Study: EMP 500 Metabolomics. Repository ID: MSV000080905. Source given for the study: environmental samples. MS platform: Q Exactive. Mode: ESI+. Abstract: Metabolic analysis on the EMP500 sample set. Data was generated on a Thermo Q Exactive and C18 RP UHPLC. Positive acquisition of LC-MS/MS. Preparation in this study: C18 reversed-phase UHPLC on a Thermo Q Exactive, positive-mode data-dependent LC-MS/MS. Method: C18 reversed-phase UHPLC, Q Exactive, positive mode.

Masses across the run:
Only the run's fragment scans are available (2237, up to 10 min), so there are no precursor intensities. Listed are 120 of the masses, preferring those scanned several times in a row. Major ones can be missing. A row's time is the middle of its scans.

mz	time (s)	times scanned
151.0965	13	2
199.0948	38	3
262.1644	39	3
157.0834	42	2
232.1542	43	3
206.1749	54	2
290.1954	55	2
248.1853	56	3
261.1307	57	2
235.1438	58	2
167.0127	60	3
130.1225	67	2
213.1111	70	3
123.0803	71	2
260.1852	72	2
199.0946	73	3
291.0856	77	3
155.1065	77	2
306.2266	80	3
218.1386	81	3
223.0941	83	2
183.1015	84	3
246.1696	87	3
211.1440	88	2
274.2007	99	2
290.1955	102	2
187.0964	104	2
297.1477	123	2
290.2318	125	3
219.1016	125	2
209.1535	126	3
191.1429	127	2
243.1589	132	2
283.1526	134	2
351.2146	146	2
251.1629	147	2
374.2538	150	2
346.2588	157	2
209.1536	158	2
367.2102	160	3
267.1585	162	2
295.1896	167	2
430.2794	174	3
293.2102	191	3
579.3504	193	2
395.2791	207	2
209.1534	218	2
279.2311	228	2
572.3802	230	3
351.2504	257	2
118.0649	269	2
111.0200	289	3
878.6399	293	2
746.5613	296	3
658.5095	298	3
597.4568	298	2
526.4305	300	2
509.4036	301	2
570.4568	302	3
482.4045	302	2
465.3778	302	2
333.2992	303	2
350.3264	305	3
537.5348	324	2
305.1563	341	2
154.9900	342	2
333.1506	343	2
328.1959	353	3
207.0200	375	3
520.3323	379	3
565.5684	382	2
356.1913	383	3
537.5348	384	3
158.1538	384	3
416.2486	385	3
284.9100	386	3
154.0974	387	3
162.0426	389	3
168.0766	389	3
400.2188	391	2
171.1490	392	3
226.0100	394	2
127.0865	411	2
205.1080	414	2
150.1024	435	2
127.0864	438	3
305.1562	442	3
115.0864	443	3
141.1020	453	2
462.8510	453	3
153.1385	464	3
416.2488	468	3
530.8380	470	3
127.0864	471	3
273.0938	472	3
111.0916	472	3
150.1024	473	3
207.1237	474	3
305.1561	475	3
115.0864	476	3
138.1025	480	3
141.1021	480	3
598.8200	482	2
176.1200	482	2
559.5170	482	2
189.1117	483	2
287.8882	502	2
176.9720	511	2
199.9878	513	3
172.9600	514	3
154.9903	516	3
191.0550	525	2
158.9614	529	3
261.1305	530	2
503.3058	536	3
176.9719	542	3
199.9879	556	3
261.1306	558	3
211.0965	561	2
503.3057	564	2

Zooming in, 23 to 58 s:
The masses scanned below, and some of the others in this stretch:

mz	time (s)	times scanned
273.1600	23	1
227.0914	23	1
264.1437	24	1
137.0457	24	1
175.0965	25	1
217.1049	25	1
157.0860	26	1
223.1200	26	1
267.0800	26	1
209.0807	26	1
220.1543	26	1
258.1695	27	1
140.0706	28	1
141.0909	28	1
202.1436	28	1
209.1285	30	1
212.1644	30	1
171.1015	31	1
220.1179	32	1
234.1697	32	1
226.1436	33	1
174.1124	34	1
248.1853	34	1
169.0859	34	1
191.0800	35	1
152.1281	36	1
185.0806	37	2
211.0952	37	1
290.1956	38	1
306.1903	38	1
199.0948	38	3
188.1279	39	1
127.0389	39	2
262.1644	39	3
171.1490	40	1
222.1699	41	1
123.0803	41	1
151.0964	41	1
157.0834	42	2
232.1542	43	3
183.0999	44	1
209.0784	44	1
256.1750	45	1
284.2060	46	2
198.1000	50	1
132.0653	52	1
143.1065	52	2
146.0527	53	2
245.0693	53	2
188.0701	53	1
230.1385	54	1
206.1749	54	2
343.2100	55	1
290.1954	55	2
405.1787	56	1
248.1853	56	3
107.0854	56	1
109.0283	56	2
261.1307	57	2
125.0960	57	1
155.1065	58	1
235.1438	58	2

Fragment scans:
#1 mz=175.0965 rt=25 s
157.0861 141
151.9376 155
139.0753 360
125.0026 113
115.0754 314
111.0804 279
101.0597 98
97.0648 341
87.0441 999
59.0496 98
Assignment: Likely formula C8H14O4 ([M+H]+, ion C8H15O4+).
Peak formulas, by exact mass: 157.0861 C8H13O3+ loss of H2O | 139.0753 C8H11O2+ loss of 2 H2O | 115.0754 C6H11O2+ loss of C2H4O2 | 111.0804 C7H11O+ loss of CH2O2 + H2O | 101.0597 C5H9O2+ loss of C3H6O2 | 97.0648 C6H9O+ loss of C2H6O3 | 87.0441 C4H7O2+ loss of C4H8O2 | 59.0496 C3H7O+ loss of C5H8O3

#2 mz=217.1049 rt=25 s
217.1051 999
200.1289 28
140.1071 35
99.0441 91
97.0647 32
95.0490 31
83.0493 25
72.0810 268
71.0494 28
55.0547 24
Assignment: [M+Na]+ of C9H14N4O; best candidate, uncertain: Azimexon, CC(C)(N1CC1C#N)N1CC1C(N)=O. This scan alone may not settle the call.
Ranked candidates for C9H14N4O [M+Na]+: Azimexon, CC(C)(N1CC1C#N)N1CC1C(N)=O: 0.63 | something else: 0.37
Peak formulas, by exact mass: 217.1051 C9H14N4NaO+ precursor | 140.1071 C8H14NO+ loss of CN3Na | 97.0647 C6H9O+ loss of C3H5N4Na | 95.0490 C6H7O+ loss of C3H7N4Na | 83.0493 C5H7O+ loss of C4H7N4Na | 72.0810 C4H10N+ loss of C5H4N3NaO | 71.0494 C4H7O+ loss of C5H7N4Na | 55.0547 C4H7+ loss of C5H7N4NaO

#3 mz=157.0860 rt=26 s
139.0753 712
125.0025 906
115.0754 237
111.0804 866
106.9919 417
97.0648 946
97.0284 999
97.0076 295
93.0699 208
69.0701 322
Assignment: Comes out with scan 1, and together they fit one molecule, C8H14O4, as [M+H]+ there and [M+H-H2O]+ here. The ion is then C8H13O3+.
Peak formulas, by exact mass: 139.0753 C8H11O2+ loss of H2O | 115.0754 C6H11O2+ loss of C2H2O | 111.0804 C7H11O+ loss of CH2O2 | 97.0648 C6H9O+ loss of C2H4O2 | 97.0284 C5H5O2+ loss of C3H8O | 93.0699 C7H9+ loss of CH2O2 + H2O | 69.0701 C5H9+ loss of C3H4O3

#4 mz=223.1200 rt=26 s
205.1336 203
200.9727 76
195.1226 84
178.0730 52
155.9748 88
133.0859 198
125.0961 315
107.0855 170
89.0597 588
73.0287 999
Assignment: Low-mass fragments fit 107.0855 C8H11+, 89.0597 C4H9O2+, 73.0287 C3H5O2+. Commonly read as 89.0597 (polyethylene glycol unit), though other structures fit. No confident formula. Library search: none.

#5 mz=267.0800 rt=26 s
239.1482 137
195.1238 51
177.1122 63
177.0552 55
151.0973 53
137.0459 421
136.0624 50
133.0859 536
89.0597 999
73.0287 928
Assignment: Candidate ion formulas, none certain: C12H15N2O3S+ 0.62. If right, neutral C12H14N2O3S, [M+H]+. Under C12H15N2O3S+: fragments: 177.0552 C10H9O3+, 73.0287 C3H5O2+. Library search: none.

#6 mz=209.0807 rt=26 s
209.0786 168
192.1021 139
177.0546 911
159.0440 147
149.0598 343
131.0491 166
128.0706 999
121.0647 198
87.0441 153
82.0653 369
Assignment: Likely formula C11H12O4 ([M+H]+, ion C11H13O4+).
Peak formulas, by exact mass: 209.0786 C11H13O4+ precursor | 177.0546 C10H9O3+ loss of CH4O | 159.0440 C10H7O2+ | 149.0598 C9H9O2+ loss of C2H4O2 | 131.0491 C9H7O+ loss of C2H6O3 | 121.0647 C8H9O+ loss of C3H4O3 | 87.0441 C4H7O2+ loss of C7H6O2

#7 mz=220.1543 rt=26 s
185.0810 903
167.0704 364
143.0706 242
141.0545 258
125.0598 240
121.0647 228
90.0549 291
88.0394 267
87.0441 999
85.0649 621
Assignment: Likely formula C10H21NO4 ([M+H]+, ion C10H22NO4+). This scan alone may not settle the call.
Peak formulas, by exact mass: 143.0706 C7H11O3+ | 125.0598 C7H9O2+ | 121.0647 C8H9O+ | 90.0549 C3H8NO2+ loss of C7H14O2 | 88.0394 C3H6NO2+ loss of C7H16O2 | 87.0441 C4H7O2+ loss of C6H15NO2 | 85.0649 C5H9O+ loss of C5H13NO3

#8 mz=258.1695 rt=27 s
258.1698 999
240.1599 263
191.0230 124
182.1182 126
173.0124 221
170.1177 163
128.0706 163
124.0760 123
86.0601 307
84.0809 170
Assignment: Ion formula C13H24NO4+; adduct and structure open.
Peak formulas, by exact mass: 258.1698 C13H24NO4+ precursor | 240.1599 C13H22NO3+ loss of H2O | 182.1182 C10H16NO2+ loss of C3H8O2 | 170.1177 C9H16NO2+ loss of C4H8O2 | 128.0706 C6H10NO2+ loss of C7H14O2 | 124.0760 C7H10NO+ loss of C6H14O3 | 86.0601 C4H8NO+ loss of C9H16O3 | 84.0809 C5H10N+ loss of C8H14O4

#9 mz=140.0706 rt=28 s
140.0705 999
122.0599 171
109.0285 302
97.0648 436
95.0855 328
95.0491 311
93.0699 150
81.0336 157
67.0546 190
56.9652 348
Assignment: Ion formula C7H10NO2+; adduct and structure open.
Ranked candidates for C7H9NO2 [M+H]+: Rolziracetam, O=C1CCC2CCC(=O)N12: 0.08 | 2-(methylamino)benzene-1,4-diol, CNc1cc(O)ccc1O: 0.04 | something else: 0.88
Peak formulas, by exact mass: 140.0705 C7H10NO2+ precursor | 122.0599 C7H8NO+ loss of H2O | 109.0285 C6H5O2+ loss of CH5N | 97.0648 C6H9O+ loss of HNCO | 95.0491 C6H7O+ loss of CH3NO | 81.0336 C5H5O+ loss of C2H5NO | 67.0546 C5H7+ loss of C2H3NO2

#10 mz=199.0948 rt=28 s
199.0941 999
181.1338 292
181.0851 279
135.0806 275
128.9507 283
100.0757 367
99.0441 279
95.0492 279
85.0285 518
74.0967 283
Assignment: Neutral losses: H2O to 181.0851. Low-mass fragments fit 135.0806 C9H11O+, 85.0285 C4H5O2+. No confident formula. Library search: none.

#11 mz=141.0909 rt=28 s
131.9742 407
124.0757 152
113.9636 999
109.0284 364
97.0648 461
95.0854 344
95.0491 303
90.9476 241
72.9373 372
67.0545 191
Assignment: Ion formula C8H13O2+; adduct and structure open. Some main peaks are unassigned, so the spectrum may be mixed.

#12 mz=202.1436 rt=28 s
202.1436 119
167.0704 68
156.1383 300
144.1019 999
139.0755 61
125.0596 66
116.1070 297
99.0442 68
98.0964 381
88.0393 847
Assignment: Likely formula C10H19NO3 ([M+H]+, ion C10H20NO3+).
Ranked candidates for C10H19NO3 [M+H]+: CC(=O)CCNC(CC(C)C)C(=O)O (in silico): 0.19 | N-(5-Methyl-3-oxohexyl)alanine, CC(C)CC(=O)CCNC(C)C(=O)O: 0.04 | something else: 0.77
Peak formulas, by exact mass: 202.1436 C10H20NO3+ precursor | 156.1383 C9H18NO+ loss of CH2O2 | 144.1019 C7H14NO2+ loss of C3H6O | 139.0755 C8H11O2+ | 125.0596 C7H9O2+ | 116.1070 C6H14NO+ loss of C4H6O2 | 99.0442 C5H7O2+ loss of C5H13NO | 98.0964 C6H12N+ loss of C4H8O3 | 88.0393 C3H6NO2+ loss of C7H14O

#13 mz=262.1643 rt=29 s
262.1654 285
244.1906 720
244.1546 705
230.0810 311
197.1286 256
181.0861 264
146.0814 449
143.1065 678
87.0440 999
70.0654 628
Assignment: Tentative composition C12H24NO5+.
Peak formulas, by exact mass: 262.1654 C12H24NO5+ precursor | 244.1546 C12H22NO4+ loss of H2O | 181.0861 C10H13O3+ | 146.0814 C6H12NO3+ loss of C6H12O2 | 143.1065 C8H15O2+ loss of C4H9NO3 | 87.0440 C4H7O2+ loss of C8H17NO3 | 70.0654 C4H8N+ loss of C8H16O5

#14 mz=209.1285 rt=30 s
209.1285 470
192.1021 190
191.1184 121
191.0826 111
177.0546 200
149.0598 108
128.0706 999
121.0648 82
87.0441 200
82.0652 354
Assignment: Ion formula C11H17N2O2+; adduct and structure open.
Peak formulas, by exact mass: 209.1285 C11H17N2O2+ precursor | 192.1021 C11H14NO2+ loss of NH3 | 191.1184 C11H15N2O+ loss of H2O | 149.0598 C9H9O2+ loss of C2H8N2 | 128.0706 C6H10NO2+ loss of C5H7N | 121.0648 C8H9O+ loss of C3H8N2O | 87.0441 C4H7O2+ loss of C7H10N2 | 82.0652 C5H8N+ loss of C6H9NO2

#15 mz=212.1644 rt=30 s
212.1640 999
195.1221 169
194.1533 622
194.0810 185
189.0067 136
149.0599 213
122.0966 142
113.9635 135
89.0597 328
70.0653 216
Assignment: Likely formula C12H21NO2 ([M+H]+, ion C12H22NO2+).

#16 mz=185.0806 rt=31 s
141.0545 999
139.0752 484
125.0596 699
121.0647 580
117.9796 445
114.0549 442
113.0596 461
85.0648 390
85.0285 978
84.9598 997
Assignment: Ion formula C9H13O4+; adduct and structure open.
Peak formulas, by exact mass: 141.0545 C7H9O3+ loss of C2H4O | 139.0752 C8H11O2+ loss of CH2O2 | 125.0596 C7H9O2+ loss of C2H4O2 | 121.0647 C8H9O+ loss of CH2O2 + H2O | 113.0596 C6H9O2+ loss of C3H4O2 | 85.0648 C5H9O+ loss of C4H4O3 | 85.0285 C4H5O2+ loss of C5H8O2

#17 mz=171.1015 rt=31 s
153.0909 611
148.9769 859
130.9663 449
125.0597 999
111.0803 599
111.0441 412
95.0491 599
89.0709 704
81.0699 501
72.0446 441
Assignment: Likely formula C9H14O3 ([M+H]+, ion C9H15O3+).
Peak formulas, by exact mass: 153.0909 C9H13O2+ loss of H2O | 125.0597 C7H9O2+ loss of C2H6O | 111.0803 C7H11O+ loss of C2H4O2 | 111.0441 C6H7O2+ loss of C3H8O | 95.0491 C6H7O+ loss of C3H8O2 | 81.0699 C6H9+ loss of C3H6O3

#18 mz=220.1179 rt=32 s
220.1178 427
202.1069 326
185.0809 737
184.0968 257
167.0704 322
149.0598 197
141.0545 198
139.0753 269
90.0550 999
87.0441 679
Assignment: Likely formula C9H17NO5 ([M+H]+, ion C9H18NO5+).
Ranked candidates for C9H17NO5 [M+H]+: pantothenic acid, CC(C)(CO)C(O)C(=O)NCCC(=O)O: 0.47 | CC(C)(CO)C(O)C(=O)OCCC(N)=O: 0.03 | something else: 0.50
Peak formulas, by exact mass: 220.1178 C9H18NO5+ precursor | 202.1069 C9H16NO4+ loss of H2O | 185.0809 C9H13O4+ loss of H2O + NH3 | 184.0968 C9H14NO3+ loss of 2 H2O | 167.0704 C9H11O3+ loss of 2 H2O + NH3 | 149.0598 C9H9O2+ | 141.0545 C7H9O3+ | 139.0753 C8H11O2+ | 90.0550 C3H8NO2+ loss of C6H10O3 | 87.0441 C4H7O2+ loss of C5H11NO3

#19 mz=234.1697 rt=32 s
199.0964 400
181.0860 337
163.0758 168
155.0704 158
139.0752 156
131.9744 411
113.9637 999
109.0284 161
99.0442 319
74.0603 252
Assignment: Ion formula C11H24NO4+; adduct and structure open. This scan alone may not settle the call. Some main peaks are unassigned, so the spectrum may be mixed.

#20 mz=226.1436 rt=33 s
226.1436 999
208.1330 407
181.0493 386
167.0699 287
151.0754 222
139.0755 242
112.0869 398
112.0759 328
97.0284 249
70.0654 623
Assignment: Neutral losses: H2O to 208.1330, C3H9N to 167.0699. Low-mass fragments fit 112.0759 C6H10NO+, 70.0654 C4H8N+. Commonly read as 70.0654 (proline immonium), though other structures fit. No confident formula. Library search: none.

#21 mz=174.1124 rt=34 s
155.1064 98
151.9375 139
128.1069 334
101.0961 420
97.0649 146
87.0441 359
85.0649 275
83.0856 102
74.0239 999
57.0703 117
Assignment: Likely formula C8H15NO3 ([M+H]+, ion C8H16NO3+).
Ranked candidates for C8H15NO3 [M+H]+: 2-amino-4-oxooctanoic acid, CCCCC(=O)CC(N)C(=O)O: 0.12 | CC(C)CC(=O)CC(N)C(=O)O (in silico): 0.04 | something else: 0.84
Peak formulas, by exact mass: 128.1069 C7H14NO+ loss of CH2O2 | 101.0961 C6H13O+ loss of C2H3NO2 | 97.0649 C6H9O+ loss of C2H7NO2 | 87.0441 C4H7O2+ loss of C4H9NO | 85.0649 C5H9O+ loss of C3H7NO2 | 83.0856 C6H11+ loss of C2H5NO3 | 74.0239 C2H4NO2+ loss of C6H12O | 57.0703 C4H9+ loss of C4H7NO3

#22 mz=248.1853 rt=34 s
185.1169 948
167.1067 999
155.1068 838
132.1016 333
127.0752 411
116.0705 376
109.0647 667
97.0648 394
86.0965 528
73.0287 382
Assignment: Tentative composition C12H26NO4+.
Peak formulas, by exact mass: 185.1169 C10H17O3+ | 167.1067 C10H15O2+ | 155.1068 C9H15O2+ | 127.0752 C7H11O2+ | 109.0647 C7H9O+ | 97.0648 C6H9O+ | 73.0287 C3H5O2+ loss of C9H21NO2

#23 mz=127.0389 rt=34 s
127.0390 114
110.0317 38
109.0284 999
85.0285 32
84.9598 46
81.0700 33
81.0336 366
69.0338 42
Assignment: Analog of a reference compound (Cc1cc(O)c(C)o1); mass difference +13.9793, +O -H2. Ion C6H7O3+, neutral C6H6O3. Suggests CH2 oxidized to a carbonyl. The scaffold is a hypothesis.
Peak formulas, by exact mass: 127.0390 C6H7O3+ precursor | 109.0284 C6H5O2+ loss of H2O | 85.0285 C4H5O2+ loss of C2H2O | 81.0336 C5H5O+ loss of CH2O2 | 69.0338 C4H5O+ loss of C2H2O2

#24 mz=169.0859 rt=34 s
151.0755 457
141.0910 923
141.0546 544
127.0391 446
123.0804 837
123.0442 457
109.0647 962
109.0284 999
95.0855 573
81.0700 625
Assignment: Likely formula C9H12O3 ([M+H]+, ion C9H13O3+).
Ranked candidates for C9H12O3 [M+H]+: Epoxyoxophorone, CC1(C)CC(=O)C2OC2(C)C1=O: 0.16 | 3-[(E)-pent-3-en-2-yl]oxolane-2,5-dione, CC=CC(C)C1CC(=O)OC1=O: 0.03 | something else: 0.81
Peak formulas, by exact mass: 151.0755 C9H11O2+ loss of H2O | 141.0910 C8H13O2+ loss of CO | 141.0546 C7H9O3+ loss of C2H4 | 127.0391 C6H7O3+ loss of C3H6 | 123.0804 C8H11O+ loss of CH2O2 | 123.0442 C7H7O2+ loss of C2H6O | 109.0647 C7H9O+ loss of C2H4O2 | 109.0284 C6H5O2+ loss of C3H8O | 95.0855 C7H11+ loss of C2H2O3 | 81.0700 C6H9+ loss of C3H4O3

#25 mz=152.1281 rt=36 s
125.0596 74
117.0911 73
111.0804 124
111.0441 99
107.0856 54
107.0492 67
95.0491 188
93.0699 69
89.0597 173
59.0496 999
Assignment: Likely formula C6H14O3 ([M+NH4]+, ion C6H18NO3+).
Peak formulas, by exact mass: 117.0911 C6H13O2+ loss of H2O + NH3 | 89.0597 C4H9O2+ | 59.0496 C3H7O+

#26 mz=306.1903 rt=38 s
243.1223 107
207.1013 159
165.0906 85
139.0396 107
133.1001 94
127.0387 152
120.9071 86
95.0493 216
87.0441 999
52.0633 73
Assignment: Tentative composition C14H28NO6+. This scan alone may not settle the call.
Peak formulas, by exact mass: 243.1223 C12H19O5+ | 207.1013 C12H15O3+ | 165.0906 C10H13O2+ | 139.0396 C7H7O3+ | 127.0387 C6H7O3+ | 95.0493 C6H7O+ | 87.0441 C4H7O2+

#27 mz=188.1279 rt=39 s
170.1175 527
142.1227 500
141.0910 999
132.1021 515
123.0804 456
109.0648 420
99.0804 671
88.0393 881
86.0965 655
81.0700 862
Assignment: Ion formula C9H18NO3+; adduct and structure open.
Peak formulas, by exact mass: 170.1175 C9H16NO2+ loss of H2O | 142.1227 C8H16NO+ loss of CH2O2 | 141.0910 C8H13O2+ loss of CH5NO | 132.1021 C6H14NO2+ loss of C3H4O | 123.0804 C8H11O+ | 109.0648 C7H9O+ | 99.0804 C6H11O+ loss of C3H7NO2 | 88.0393 C3H6NO2+ loss of C6H12O | 86.0965 C5H12N+ loss of C4H6O3 | 81.0700 C6H9+ loss of C3H9NO3

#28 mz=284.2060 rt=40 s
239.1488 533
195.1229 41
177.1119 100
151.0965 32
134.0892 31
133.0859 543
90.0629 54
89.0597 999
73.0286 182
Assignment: Likely formula C12H26O6 ([M+NH4]+, ion C12H30NO6+).
Ranked candidates for C12H26O6 [M+NH4]+: 3,6,9,12,15-Pentaoxaheptadecan-1-ol, CCOCCOCCOCCOCCOCCO: 0.54 | something else: 0.46
Peak formulas, by exact mass: 239.1488 C10H23O6+ loss of C2H7N | 195.1229 C8H19O5+ loss of C4H11NO | 133.0859 C6H13O3+ | 89.0597 C4H9O2+ | 73.0286 C3H5O2+

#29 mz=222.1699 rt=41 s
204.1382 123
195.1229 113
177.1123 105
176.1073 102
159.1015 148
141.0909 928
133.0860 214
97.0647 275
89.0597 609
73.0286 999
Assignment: Likely formula C10H20O4 ([M+NH4]+, ion C10H24NO4+).
Peak formulas, by exact mass: 177.1123 C8H17O4+ loss of C2H7N | 159.1015 C8H15O3+ | 141.0909 C8H13O2+ | 133.0860 C6H13O3+ loss of C4H11NO | 97.0647 C6H9O+ | 89.0597 C4H9O2+ loss of C6H15NO2 | 73.0286 C3H5O2+

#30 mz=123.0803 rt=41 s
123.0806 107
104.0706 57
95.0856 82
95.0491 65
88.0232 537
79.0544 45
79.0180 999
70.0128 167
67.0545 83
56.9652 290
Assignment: Likely formula C8H10O ([M+H]+, ion C8H11O+).
Peak formulas, by exact mass: 123.0806 C8H11O+ precursor | 95.0856 C7H11+ loss of CO | 95.0491 C6H7O+ loss of C2H4 | 79.0544 C6H7+ loss of C2H4O | 79.0180 C5H3O+ loss of C3H8 | 67.0545 C5H7+ loss of C3H4O

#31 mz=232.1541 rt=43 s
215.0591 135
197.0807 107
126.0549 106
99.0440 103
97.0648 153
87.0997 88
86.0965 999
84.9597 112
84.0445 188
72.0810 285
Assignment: Ion formula C11H22NO4+; adduct and structure open. This scan alone may not settle the call.
Peak formulas, by exact mass: 126.0549 C6H8NO2+ | 99.0440 C5H7O2+ loss of C6H15NO2 | 97.0648 C6H9O+ loss of C5H13NO3 | 86.0965 C5H12N+ loss of C6H10O4 | 84.0445 C4H6NO+ loss of C7H16O3 | 72.0810 C4H10N+ loss of C7H12O4

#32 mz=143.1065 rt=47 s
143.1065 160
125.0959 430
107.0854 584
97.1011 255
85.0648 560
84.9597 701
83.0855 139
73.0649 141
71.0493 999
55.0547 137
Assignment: Likely formula C8H14O2 ([M+H]+, ion C8H15O2+).
Peak formulas, by exact mass: 143.1065 C8H15O2+ precursor | 125.0959 C8H13O+ loss of H2O | 107.0854 C8H11+ loss of 2 H2O | 97.1011 C7H13+ loss of CH2O2 | 85.0648 C5H9O+ loss of C3H6O | 83.0855 C6H11+ loss of C2H4O2 | 73.0649 C4H9O+ loss of C4H6O | 71.0493 C4H7O+ loss of C4H8O | 55.0547 C4H7+ loss of C4H8O2

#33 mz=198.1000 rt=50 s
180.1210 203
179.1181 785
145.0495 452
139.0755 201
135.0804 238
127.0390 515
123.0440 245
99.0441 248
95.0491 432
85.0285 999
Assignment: No confident formula. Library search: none.

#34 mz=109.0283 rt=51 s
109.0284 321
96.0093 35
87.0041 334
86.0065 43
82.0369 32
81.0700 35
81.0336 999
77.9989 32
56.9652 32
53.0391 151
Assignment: Ion formula C6H5O2+; adduct and structure open.
Ranked candidates: 1,4-benzoquinone, O=C1C=CC(=O)C=C1 as [M+H]+: 0.27 | 5-Hydroxymethyl-2-furancarboxaldehyde, O=Cc1ccc(CO)o1 as [M+H-H2O]+: 0.10 | 1,2-Benzoquinone, O=C1C=CC=CC1=O as [M+H]+: 0.06 | something else: 0.57
Peak formulas, by exact mass: 109.0284 C6H5O2+ precursor | 81.0336 C5H5O+ loss of CO | 53.0391 C4H5+ loss of C2O2

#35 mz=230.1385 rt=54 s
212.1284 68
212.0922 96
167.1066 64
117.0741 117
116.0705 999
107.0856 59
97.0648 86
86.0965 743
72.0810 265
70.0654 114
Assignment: Ion formula C11H20NO4+; adduct and structure open.
Peak formulas, by exact mass: 212.1284 C11H18NO3+ loss of H2O | 167.1066 C10H15O2+ loss of CH5NO2 | 116.0705 C5H10NO2+ loss of C6H10O2 | 107.0856 C8H11+ loss of C3H9NO4 | 97.0648 C6H9O+ loss of C5H11NO3 | 86.0965 C5H12N+ loss of C6H8O4 | 72.0810 C4H10N+ loss of C7H10O4 | 70.0654 C4H8N+ loss of C7H12O4

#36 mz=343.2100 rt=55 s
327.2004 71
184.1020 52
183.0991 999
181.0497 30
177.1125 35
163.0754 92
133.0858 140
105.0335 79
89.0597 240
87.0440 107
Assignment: Ion formula C16H32NaO6+; adduct and structure open.
Peak formulas, by exact mass: 183.0991 C8H16NaO3+ loss of C8H16O3 | 163.0754 C10H11O2+ | 133.0858 C6H13O3+ | 105.0335 C7H5O+ | 89.0597 C4H9O2+ | 87.0440 C4H7O2+

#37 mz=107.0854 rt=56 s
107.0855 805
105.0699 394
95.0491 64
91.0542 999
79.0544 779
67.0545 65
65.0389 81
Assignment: Ion formula C8H11+; adduct and structure open.
Peak formulas, by exact mass: 107.0855 C8H11+ precursor | 91.0542 C7H7+ loss of CH4 | 79.0544 C6H7+ loss of C2H4 | 67.0545 C5H7+ loss of C3H4 | 65.0389 C5H5+ loss of C3H6

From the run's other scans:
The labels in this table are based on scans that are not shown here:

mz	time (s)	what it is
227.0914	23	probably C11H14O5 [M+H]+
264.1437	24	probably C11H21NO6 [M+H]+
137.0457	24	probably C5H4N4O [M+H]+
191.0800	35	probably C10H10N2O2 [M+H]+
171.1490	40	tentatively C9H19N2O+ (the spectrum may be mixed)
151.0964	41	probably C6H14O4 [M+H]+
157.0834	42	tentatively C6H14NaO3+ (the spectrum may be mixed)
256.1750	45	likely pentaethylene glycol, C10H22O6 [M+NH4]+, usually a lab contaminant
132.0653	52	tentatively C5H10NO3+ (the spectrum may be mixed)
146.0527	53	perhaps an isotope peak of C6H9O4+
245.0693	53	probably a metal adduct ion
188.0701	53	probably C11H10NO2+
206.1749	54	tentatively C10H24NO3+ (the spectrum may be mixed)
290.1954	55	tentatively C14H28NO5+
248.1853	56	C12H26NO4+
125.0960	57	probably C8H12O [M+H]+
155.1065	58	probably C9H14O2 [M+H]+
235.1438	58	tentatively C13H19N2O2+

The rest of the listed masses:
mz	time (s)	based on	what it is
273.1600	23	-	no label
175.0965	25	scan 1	probably C8H14O4 [M+H]+
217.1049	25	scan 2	tentatively Azimexon, C9H14N4O [M+Na]+
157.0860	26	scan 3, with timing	probably [M+H-H2O]+ of the molecule that gives 175.0965 (C8H14O4)
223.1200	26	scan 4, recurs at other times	no label (perhaps background, or a peak's tail)
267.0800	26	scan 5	no label
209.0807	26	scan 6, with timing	probably [M+H-H2O]+ of the molecule that gives 227.0914 (C11H14O5)
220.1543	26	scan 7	probably C10H21NO4 [M+H]+
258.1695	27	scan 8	C13H24NO4+
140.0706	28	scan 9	C7H10NO2+
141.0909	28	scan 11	probably C8H13O2+ (the spectrum may be mixed)
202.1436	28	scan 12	probably C10H19NO3 [M+H]+
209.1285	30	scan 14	C11H17N2O2+
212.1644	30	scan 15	probably C12H21NO2 [M+H]+
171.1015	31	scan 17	probably C9H14O3 [M+H]+
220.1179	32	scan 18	probably C9H17NO5 [M+H]+
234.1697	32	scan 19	probably C11H24NO4+ (the spectrum may be mixed)
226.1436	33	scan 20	no label
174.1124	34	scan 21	probably C8H15NO3 [M+H]+
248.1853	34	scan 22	tentatively C12H26NO4+
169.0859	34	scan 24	probably C9H12O3 [M+H]+
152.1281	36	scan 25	probably C6H14O3 [M+NH4]+
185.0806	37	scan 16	C9H13O4+
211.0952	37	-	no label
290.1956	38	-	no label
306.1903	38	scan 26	tentatively C14H28NO6+
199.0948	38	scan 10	no label
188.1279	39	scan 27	C9H18NO3+
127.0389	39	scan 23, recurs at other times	C6H7O3+ (perhaps background, or a peak's tail)
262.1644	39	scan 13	tentatively C12H24NO5+
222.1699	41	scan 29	probably C10H20O4 [M+NH4]+
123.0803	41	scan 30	probably C8H10O [M+H]+
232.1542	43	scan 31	probably C11H22NO4+
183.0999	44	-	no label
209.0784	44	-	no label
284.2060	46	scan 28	probably C12H26O6 [M+NH4]+
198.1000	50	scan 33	no label
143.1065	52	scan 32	probably C8H14O2 [M+H]+
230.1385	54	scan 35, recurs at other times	C11H20NO4+ (perhaps background, or a peak's tail)
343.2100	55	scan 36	C16H32NaO6+
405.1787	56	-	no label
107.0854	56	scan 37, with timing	probably [M+H-H2O]+ of the molecule that gives 125.0960 (C8H12O)
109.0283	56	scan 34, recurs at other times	C6H5O2+ (perhaps background, or a peak's tail)
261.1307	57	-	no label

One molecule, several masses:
- At 23 s, 2 masses probably come from one molecule, C11H14O5: 227.0914 [M+H]+ and 209.0807 [M+H-H2O]+.
- At 25 s, 2 masses probably come from one molecule, C8H14O4: 175.0965 [M+H]+ and 157.0860 [M+H-H2O]+.
- At 57 s, 2 masses probably come from one molecule, C8H12O: 125.0960 [M+H]+ and 107.0854 [M+H-H2O]+.